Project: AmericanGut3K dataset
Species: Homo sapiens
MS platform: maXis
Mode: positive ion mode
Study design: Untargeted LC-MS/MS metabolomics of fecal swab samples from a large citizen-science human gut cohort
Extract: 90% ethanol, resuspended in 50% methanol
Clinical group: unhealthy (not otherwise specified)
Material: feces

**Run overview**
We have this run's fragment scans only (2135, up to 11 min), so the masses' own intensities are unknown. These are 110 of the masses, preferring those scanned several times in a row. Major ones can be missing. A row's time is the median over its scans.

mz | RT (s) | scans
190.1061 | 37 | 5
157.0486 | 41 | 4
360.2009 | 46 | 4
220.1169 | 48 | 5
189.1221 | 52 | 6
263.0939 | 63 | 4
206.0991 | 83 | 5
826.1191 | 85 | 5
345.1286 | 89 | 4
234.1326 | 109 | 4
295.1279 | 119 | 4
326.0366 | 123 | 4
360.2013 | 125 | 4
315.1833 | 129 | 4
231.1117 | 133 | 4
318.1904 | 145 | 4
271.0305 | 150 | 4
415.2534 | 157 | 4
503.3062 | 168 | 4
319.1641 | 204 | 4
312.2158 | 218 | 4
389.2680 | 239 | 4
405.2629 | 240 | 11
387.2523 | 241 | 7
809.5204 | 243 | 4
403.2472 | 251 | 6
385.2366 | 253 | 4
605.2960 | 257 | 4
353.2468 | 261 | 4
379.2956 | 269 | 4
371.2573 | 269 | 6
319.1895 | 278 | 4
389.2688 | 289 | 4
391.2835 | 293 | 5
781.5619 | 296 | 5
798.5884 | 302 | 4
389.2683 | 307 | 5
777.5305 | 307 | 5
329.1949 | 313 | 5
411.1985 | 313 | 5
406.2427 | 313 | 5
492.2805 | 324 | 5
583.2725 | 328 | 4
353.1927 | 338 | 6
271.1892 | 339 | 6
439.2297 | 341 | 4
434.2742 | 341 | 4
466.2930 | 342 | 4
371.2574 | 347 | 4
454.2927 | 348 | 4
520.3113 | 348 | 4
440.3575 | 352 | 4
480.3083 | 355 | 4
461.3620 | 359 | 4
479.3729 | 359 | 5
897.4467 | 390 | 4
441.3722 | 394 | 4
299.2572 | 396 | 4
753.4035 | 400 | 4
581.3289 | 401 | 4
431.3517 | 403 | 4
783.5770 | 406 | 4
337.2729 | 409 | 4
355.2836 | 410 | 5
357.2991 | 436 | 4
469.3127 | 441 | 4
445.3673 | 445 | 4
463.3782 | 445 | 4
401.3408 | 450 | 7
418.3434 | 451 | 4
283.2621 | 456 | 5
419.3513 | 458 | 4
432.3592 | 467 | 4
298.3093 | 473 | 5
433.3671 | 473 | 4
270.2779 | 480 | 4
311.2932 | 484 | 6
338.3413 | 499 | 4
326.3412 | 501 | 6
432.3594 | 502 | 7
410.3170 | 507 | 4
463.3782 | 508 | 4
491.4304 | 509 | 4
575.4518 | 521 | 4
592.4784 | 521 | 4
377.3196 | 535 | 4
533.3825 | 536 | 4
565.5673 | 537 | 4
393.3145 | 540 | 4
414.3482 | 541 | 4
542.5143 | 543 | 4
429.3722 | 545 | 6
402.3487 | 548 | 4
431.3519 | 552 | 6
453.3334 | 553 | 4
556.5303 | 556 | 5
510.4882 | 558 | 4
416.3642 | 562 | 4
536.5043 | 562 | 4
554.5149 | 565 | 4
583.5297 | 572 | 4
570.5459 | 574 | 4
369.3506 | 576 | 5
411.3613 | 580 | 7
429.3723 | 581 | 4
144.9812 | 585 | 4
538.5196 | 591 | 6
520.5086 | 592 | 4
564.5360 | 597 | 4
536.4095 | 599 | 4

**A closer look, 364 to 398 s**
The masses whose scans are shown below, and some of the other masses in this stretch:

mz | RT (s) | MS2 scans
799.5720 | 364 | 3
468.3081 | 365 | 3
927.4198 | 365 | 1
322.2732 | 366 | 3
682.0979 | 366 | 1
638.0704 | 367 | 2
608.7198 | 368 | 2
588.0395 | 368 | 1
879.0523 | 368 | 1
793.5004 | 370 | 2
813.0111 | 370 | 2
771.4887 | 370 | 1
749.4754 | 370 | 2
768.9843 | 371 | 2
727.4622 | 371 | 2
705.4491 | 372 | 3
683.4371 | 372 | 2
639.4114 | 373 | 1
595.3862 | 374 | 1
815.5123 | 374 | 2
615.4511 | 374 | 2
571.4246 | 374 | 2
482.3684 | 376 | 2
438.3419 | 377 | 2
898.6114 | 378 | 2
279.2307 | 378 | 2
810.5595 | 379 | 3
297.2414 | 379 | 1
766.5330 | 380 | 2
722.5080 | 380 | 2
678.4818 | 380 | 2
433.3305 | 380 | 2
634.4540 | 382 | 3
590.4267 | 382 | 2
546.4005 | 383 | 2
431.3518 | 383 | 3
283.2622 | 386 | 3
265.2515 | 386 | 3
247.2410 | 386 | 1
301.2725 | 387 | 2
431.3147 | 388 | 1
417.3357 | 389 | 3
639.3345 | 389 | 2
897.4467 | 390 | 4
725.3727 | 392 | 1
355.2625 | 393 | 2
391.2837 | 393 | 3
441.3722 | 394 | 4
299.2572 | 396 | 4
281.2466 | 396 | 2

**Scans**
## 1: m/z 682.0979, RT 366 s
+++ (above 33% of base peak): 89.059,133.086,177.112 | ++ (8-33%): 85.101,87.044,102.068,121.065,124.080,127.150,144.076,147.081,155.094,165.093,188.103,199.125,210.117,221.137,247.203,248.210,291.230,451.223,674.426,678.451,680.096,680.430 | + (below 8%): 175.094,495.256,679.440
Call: Small ions: 89.059 C4H9O2+, 87.044 C4H7O2+, 85.101 C6H13+. Commonly read as 89.059 (polyethylene glycol unit), though other structures fit.

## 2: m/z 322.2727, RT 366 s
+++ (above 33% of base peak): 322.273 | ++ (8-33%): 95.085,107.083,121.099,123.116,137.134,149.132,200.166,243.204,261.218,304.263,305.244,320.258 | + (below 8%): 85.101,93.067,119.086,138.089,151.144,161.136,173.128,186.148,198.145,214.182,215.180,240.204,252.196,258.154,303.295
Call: Composition C20H36NO2+; not identified further.

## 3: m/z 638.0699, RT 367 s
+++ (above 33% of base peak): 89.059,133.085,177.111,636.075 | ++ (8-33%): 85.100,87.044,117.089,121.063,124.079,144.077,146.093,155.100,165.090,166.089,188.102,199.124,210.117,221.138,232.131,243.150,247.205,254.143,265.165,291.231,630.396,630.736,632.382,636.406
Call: Small ions: 89.059 C4H9O2+, 87.044 C4H7O2+, 85.100 C6H13+. Commonly read as 89.059 (polyethylene glycol unit), though other structures fit.

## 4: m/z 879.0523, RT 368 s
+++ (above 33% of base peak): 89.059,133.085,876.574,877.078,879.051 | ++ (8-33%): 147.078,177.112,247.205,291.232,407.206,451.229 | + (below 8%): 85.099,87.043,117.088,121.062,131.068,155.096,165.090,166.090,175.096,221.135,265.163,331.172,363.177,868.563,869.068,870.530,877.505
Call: Small ions: 89.059 C4H9O2+, 87.043 C4H7O2+, 85.099 C6H13+. Commonly read as 89.059 (polyethylene glycol unit), though other structures fit.

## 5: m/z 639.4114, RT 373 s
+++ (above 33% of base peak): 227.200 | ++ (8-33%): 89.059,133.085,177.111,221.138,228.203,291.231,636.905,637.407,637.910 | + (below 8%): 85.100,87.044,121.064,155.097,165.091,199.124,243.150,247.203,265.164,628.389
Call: Tentatively Nonoxynol-9, CCCCCCCCCc1ccc(OCCOCCOCCOCCOCCOCCOCCOCCOCCO)cc1 (C33H60O10, [M+Na]+). Estimated probability 0.65.
Assigned peaks:
  291.231 C19H31O2+
  265.164 C12H25O6+
  227.200 C14H27O2+
  221.138 C10H21O5+
  177.111 C8H17O4+
  165.091 C10H13O2+
  133.085 C6H13O3+
  121.064 C8H9O+
  89.059 C4H9O2+
  87.044 C4H7O2+
  85.100 C6H13+
Ranked candidates for C33H60O10 [M+Na]+:
  Nonoxynol-9, CCCCCCCCCc1ccc(OCCOCCOCCOCCOCCOCCOCCOCCOCCO)cc1 65%
  other 35%

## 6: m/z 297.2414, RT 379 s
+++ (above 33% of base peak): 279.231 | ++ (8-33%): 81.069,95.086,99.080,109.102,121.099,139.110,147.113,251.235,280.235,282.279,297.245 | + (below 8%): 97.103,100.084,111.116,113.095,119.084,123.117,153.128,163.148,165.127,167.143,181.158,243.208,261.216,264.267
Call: Composition C18H33O3+; not identified further. Estimated probability 0.99.
Assigned peaks:
  279.231 C18H31O2+
  251.235 C17H31O+
  243.208 C18H27+
  181.158 C12H21O+
  167.143 C11H19O+
  165.127 C11H17O+
  163.148 C12H19+
  139.110 C9H15O+
  123.117 C9H15+
  119.084 C9H11+
  113.095 C7H13O+
  111.116 C8H15+
  109.102 C8H13+
  99.080 C6H11O+
  95.086 C7H11+
  81.069 C6H9+

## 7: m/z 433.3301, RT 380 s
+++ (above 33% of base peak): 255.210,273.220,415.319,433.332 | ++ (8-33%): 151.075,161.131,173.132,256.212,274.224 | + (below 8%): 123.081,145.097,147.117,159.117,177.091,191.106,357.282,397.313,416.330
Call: Composition C27H45O4+; not identified further. Estimated probability 1.00.
Assigned peaks:
  433.332 precursor
  415.319 C27H43O3+
  273.220 C19H29O+
  255.210 C19H27+
  191.106 C12H15O2+
  177.091 C11H13O2+
  173.132 C13H17+
  161.131 C12H17+
  159.117 C12H15+
  151.075 C9H11O2+
  147.117 C11H15+

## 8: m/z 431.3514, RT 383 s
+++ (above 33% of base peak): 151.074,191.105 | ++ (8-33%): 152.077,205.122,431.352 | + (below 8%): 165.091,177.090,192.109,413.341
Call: Best ion formula, uncertain: C28H47O3+. Estimated probability 0.82. Class: Prenol lipids.
Assigned peaks:
  431.352 precursor
  413.341 C28H45O2+
  205.122 C13H17O2+
  191.105 C12H15O2+
  177.090 C11H13O2+
  165.091 C10H13O2+
  151.074 C9H11O2+

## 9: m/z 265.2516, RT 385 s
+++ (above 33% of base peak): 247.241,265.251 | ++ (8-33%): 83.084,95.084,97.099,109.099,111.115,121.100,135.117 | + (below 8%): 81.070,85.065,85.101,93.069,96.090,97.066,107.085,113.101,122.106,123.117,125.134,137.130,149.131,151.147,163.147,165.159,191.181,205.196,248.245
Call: Composition C18H33O+; not identified further. Estimated probability 1.00. Class: Fatty Acyls.
Assigned peaks:
  265.251 precursor
  247.241 C18H31+
  163.147 C12H19+
  151.147 C11H19+
  149.131 C11H17+
  135.117 C10H15+
  123.117 C9H15+
  121.100 C9H13+
  111.115 C8H15+
  109.099 C8H13+
  107.085 C8H11+
  97.099 C7H13+
  95.084 C7H11+
  93.069 C7H9+
  85.101 C6H13+
  85.065 C5H9O+
  83.084 C6H11+
  81.070 C6H9+

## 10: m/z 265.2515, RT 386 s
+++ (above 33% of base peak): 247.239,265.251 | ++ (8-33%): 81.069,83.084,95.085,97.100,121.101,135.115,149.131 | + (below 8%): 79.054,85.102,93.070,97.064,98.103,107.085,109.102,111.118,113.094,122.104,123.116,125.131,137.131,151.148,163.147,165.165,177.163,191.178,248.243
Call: Composition C18H33O+; not identified further. Estimated probability 1.00. Class: Fatty Acyls.
Assigned peaks:
  265.251 precursor
  247.239 C18H31+
  191.178 C14H23+
  177.163 C13H21+
  163.147 C12H19+
  151.148 C11H19+
  149.131 C11H17+
  137.131 C10H17+
  135.115 C10H15+
  125.131 C9H17+
  123.116 C9H15+
  121.101 C9H13+
  109.102 C8H13+
  107.085 C8H11+
  97.100 C7H13+
  97.064 C6H9O+
  95.085 C7H11+
  93.070 C7H9+
  85.102 C6H13+
  83.084 C6H11+
  81.069 C6H9+
  79.054 C6H7+

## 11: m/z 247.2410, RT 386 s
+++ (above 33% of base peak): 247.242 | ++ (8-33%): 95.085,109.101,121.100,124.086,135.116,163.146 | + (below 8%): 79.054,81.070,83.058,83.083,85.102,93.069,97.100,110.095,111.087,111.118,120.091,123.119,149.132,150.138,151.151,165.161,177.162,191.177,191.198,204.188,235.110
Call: Composition C18H31+; not identified further. Estimated probability 1.00.
Assigned peaks:
  247.242 precursor
  191.177 C14H23+
  177.162 C13H21+
  163.146 C12H19+
  149.132 C11H17+
  135.116 C10H15+
  121.100 C9H13+
  109.101 C8H13+
  97.100 C7H13+
  95.085 C7H11+
  93.069 C7H9+
  85.102 C6H13+
  81.070 C6H9+
  79.054 C6H7+

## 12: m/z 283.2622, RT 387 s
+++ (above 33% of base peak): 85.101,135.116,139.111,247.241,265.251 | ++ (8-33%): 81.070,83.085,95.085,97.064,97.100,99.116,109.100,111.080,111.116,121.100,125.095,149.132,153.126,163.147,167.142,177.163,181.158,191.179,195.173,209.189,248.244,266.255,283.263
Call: Composition C18H35O2+; not identified further. Estimated probability 1.00.
Assigned peaks:
  283.263 precursor
  265.251 C18H33O+
  247.241 C18H31+
  209.189 C14H25O+
  195.173 C13H23O+
  181.158 C12H21O+
  167.142 C11H19O+
  153.126 C10H17O+
  149.132 C11H17+
  139.111 C9H15O+
  135.116 C10H15+
  125.095 C8H13O+
  121.100 C9H13+
  111.116 C8H15+
  111.080 C7H11O+
  109.100 C8H13+
  99.116 C7H15+
  97.100 C7H13+
  97.064 C6H9O+
  95.085 C7H11+
  85.101 C6H13+
  83.085 C6H11+
  81.070 C6H9+

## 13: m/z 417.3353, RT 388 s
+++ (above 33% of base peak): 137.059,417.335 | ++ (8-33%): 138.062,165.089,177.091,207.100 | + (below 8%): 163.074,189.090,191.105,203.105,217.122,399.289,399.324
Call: Composition C27H45O3+; not identified further. Estimated probability 0.99.
Assigned peaks:
  417.335 precursor
  399.324 C27H43O2+
  217.122 C14H17O2+
  207.100 C12H15O3+
  203.105 C13H15O2+
  191.105 C12H15O2+
  189.090 C12H13O2+
  177.091 C11H13O2+
  165.089 C10H13O2+
  163.074 C10H11O2+
  137.059 C8H9O2+

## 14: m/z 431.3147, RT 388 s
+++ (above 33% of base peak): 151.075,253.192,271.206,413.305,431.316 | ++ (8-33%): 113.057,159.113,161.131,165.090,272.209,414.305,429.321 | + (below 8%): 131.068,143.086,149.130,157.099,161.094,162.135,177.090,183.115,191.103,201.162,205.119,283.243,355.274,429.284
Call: Ion C27H43O4+, likely [M+H]+ of C27H42O4; structure open. Estimated probability 0.93. Class: Steroids and steroid derivatives.
Assigned peaks:
  431.316 precursor
  413.305 C27H41O3+
  271.206 C19H27O+
  253.192 C19H25+
  201.162 C15H21+
  183.115 C14H15+
  177.090 C11H13O2+
  165.090 C10H13O2+
  161.131 C12H17+
  161.094 C11H13O+
  157.099 C12H13+
  151.075 C9H11O2+
  143.086 C11H11+
  131.068 C6H11O3+

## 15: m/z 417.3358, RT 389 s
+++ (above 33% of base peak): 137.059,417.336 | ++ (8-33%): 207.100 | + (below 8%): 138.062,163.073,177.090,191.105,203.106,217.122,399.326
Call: Composition C27H45O3+; not identified further. Estimated probability 0.99.
Assigned peaks:
  417.336 precursor
  399.326 C27H43O2+
  217.122 C14H17O2+
  207.100 C12H15O3+
  203.106 C13H15O2+
  191.105 C12H15O2+
  177.090 C11H13O2+
  137.059 C8H9O2+

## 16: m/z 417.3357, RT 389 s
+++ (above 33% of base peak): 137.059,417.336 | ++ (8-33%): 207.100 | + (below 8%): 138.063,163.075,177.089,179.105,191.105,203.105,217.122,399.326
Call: Composition C27H45O3+; not identified further. Estimated probability 0.99.
Assigned peaks:
  417.336 precursor
  399.326 C27H43O2+
  217.122 C14H17O2+
  207.100 C12H15O3+
  203.105 C13H15O2+
  191.105 C12H15O2+
  179.105 C11H15O2+
  177.089 C11H13O2+
  163.075 C10H11O2+
  137.059 C8H9O2+

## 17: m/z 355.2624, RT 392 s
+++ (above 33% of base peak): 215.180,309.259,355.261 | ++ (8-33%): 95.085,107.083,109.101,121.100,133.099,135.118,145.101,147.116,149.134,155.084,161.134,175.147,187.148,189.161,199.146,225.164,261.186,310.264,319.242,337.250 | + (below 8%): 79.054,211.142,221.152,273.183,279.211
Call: Composition C24H35O2+; not identified further. May be an in-source fragment. Estimated probability 1.00.
Assigned peaks:
  355.261 precursor
  337.250 C24H33O+
  319.242 C24H31+
  309.259 C23H33+
  279.211 C21H27+
  273.183 C18H25O2+
  225.164 C17H21+
  221.152 C14H21O2+
  215.180 C16H23+
  199.146 C15H19+
  187.148 C14H19+
  175.147 C13H19+
  155.084 C12H11+
  147.116 C11H15+
  145.101 C11H13+
  133.099 C10H13+
  121.100 C9H13+
  109.101 C8H13+
  95.085 C7H11+
  79.054 C6H7+

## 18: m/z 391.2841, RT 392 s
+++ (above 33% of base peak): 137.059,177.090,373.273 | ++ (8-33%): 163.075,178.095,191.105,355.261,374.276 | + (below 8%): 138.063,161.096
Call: Composition C24H39O4+; not identified further. Estimated probability 0.99.
Assigned peaks:
  373.273 C24H37O3+
  355.261 C24H35O2+
  191.105 C12H15O2+
  177.090 C11H13O2+
  163.075 C10H11O2+
  161.096 C11H13O+
  137.059 C8H9O2+

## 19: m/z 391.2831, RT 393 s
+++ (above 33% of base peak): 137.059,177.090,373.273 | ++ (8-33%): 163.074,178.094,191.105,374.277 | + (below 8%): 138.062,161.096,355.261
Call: Composition C24H39O4+; not identified further. Estimated probability 0.99.
Assigned peaks:
  373.273 C24H37O3+
  355.261 C24H35O2+
  191.105 C12H15O2+
  177.090 C11H13O2+
  163.074 C10H11O2+
  161.096 C11H13O+
  137.059 C8H9O2+

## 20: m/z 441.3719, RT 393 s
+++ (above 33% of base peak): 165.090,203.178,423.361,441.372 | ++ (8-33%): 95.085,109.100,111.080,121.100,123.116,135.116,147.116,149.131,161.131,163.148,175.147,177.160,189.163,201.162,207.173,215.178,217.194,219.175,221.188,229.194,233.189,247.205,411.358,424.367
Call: [M+H]+ of C30H48O2. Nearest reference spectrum Soyaspongenol C, CC1(C)C=CC2(C)CCC3(C)C(=CCC4C5(C)CCC(O)C(C)(CO)C5CCC43C)C2C1; the fit is partial, so an isomer is as likely. Belongs to Prenol lipids.
Assigned peaks:
  441.372 precursor
  423.361 C30H47O+
  247.205 C17H27O+
  233.189 C16H25O+
  229.194 C17H25+
  221.188 C15H25O+
  219.175 C15H23O+
  217.194 C16H25+
  215.178 C16H23+
  203.178 C15H23+
  201.162 C15H21+
  189.163 C14H21+
  175.147 C13H19+
  163.148 C12H19+
  161.131 C12H17+
  149.131 C11H17+
  147.116 C11H15+
  135.116 C10H15+
  123.116 C9H15+
  121.100 C9H13+
  111.080 C7H11O+
  109.100 C8H13+
  95.085 C7H11+

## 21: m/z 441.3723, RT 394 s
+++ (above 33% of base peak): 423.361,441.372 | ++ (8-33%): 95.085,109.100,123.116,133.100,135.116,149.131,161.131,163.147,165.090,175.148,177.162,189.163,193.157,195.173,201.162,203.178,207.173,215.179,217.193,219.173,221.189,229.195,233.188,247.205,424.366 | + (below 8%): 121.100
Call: Composition C30H49O2+; not identified further. Estimated probability 1.00. Class: Prenol lipids.
Assigned peaks:
  441.372 precursor
  423.361 C30H47O+
  247.205 C17H27O+
  233.188 C16H25O+
  229.195 C17H25+
  221.189 C15H25O+
  219.173 C15H23O+
  217.193 C16H25+
  215.179 C16H23+
  207.173 C14H23O+
  203.178 C15H23+
  201.162 C15H21+
  195.173 C13H23O+
  193.157 C13H21O+
  189.163 C14H21+
  177.162 C13H21+
  175.148 C13H19+
  165.090 C10H13O2+
  163.147 C12H19+
  161.131 C12H17+
  149.131 C11H17+
  135.116 C10H15+
  133.100 C10H13+
  123.116 C9H15+
  121.100 C9H13+
  109.100 C8H13+
  95.085 C7H11+

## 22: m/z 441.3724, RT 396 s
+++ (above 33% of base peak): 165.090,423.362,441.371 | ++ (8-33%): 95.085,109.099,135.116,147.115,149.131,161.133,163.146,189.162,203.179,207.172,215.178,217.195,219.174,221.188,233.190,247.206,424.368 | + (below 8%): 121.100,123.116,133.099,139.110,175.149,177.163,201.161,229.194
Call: Composition C30H49O2+; not identified further. Estimated probability 1.00.
Assigned peaks:
  441.371 precursor
  423.362 C30H47O+
  247.206 C17H27O+
  233.190 C16H25O+
  229.194 C17H25+
  221.188 C15H25O+
  219.174 C15H23O+
  217.195 C16H25+
  215.178 C16H23+
  207.172 C14H23O+
  203.179 C15H23+
  201.161 C15H21+
  189.162 C14H21+
  177.163 C13H21+
  175.149 C13H19+
  165.090 C10H13O2+
  163.146 C12H19+
  149.131 C11H17+
  147.115 C11H15+
  139.110 C9H15O+
  135.116 C10H15+
  133.099 C10H13+
  123.116 C9H15+
  121.100 C9H13+
  109.099 C8H13+
  95.085 C7H11+

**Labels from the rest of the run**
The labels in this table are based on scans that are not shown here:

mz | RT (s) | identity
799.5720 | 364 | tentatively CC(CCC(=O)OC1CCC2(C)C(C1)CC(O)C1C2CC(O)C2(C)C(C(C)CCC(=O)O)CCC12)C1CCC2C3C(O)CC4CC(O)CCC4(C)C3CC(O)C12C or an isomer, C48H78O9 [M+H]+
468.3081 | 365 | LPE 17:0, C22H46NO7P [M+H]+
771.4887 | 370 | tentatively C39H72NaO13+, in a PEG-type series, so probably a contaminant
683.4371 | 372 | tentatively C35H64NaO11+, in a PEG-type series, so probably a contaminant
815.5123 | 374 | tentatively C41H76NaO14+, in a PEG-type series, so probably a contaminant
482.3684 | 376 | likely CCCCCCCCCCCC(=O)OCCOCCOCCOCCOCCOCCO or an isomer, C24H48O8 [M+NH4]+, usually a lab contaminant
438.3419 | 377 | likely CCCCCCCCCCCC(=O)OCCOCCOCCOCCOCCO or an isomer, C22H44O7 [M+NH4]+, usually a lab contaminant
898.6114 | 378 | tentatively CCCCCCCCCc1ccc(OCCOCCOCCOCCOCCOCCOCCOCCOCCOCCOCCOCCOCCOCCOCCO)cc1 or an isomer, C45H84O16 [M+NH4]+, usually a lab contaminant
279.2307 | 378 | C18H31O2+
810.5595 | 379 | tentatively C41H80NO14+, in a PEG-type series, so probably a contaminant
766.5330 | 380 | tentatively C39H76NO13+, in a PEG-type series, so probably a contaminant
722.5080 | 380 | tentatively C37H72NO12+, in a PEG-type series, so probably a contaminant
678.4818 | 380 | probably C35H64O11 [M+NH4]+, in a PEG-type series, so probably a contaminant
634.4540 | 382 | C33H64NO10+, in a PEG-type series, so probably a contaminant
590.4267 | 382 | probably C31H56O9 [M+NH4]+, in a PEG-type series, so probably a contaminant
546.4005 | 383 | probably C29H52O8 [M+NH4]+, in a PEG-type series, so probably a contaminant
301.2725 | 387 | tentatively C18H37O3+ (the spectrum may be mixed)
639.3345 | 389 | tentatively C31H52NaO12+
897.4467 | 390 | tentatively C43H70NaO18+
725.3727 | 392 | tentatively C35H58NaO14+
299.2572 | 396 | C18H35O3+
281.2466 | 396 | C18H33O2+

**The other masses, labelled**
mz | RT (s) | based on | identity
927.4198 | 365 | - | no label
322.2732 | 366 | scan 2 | probably C20H36NO2+
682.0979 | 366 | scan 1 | no label
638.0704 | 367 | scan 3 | no label
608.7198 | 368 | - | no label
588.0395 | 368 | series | likely an ethoxylated polymer, one of a series 44.026 Da apart in neutral mass
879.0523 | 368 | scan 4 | no label
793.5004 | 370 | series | likely an ethoxylated polymer, one of a series 44.026 Da apart in neutral mass
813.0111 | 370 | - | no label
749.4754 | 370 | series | likely an ethoxylated polymer, one of a series 44.026 Da apart in neutral mass
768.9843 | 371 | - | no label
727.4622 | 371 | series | likely an ethoxylated polymer, one of a series 44.026 Da apart in neutral mass
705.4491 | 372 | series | likely an ethoxylated polymer, one of a series 44.026 Da apart in neutral mass
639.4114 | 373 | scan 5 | tentatively Nonoxynol-9, C33H60O10 [M+Na]+, usually a lab contaminant
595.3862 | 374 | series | likely an ethoxylated polymer, one of a series 44.026 Da apart in neutral mass
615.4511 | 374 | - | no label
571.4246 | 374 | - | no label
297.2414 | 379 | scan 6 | C18H33O3+
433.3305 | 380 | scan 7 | C27H45O4+
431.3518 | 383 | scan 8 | tentatively C28H47O3+
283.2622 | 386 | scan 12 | C18H35O2+
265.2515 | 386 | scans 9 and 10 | C18H33O+
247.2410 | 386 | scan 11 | C18H31+
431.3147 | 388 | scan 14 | probably C27H42O4 [M+H]+
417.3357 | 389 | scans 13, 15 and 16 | C27H45O3+
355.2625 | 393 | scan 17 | C24H35O2+
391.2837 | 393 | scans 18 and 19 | C24H39O4+
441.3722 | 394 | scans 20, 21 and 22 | tentatively Soyaspongenol C or an isomer, C30H48O2 [M+H]+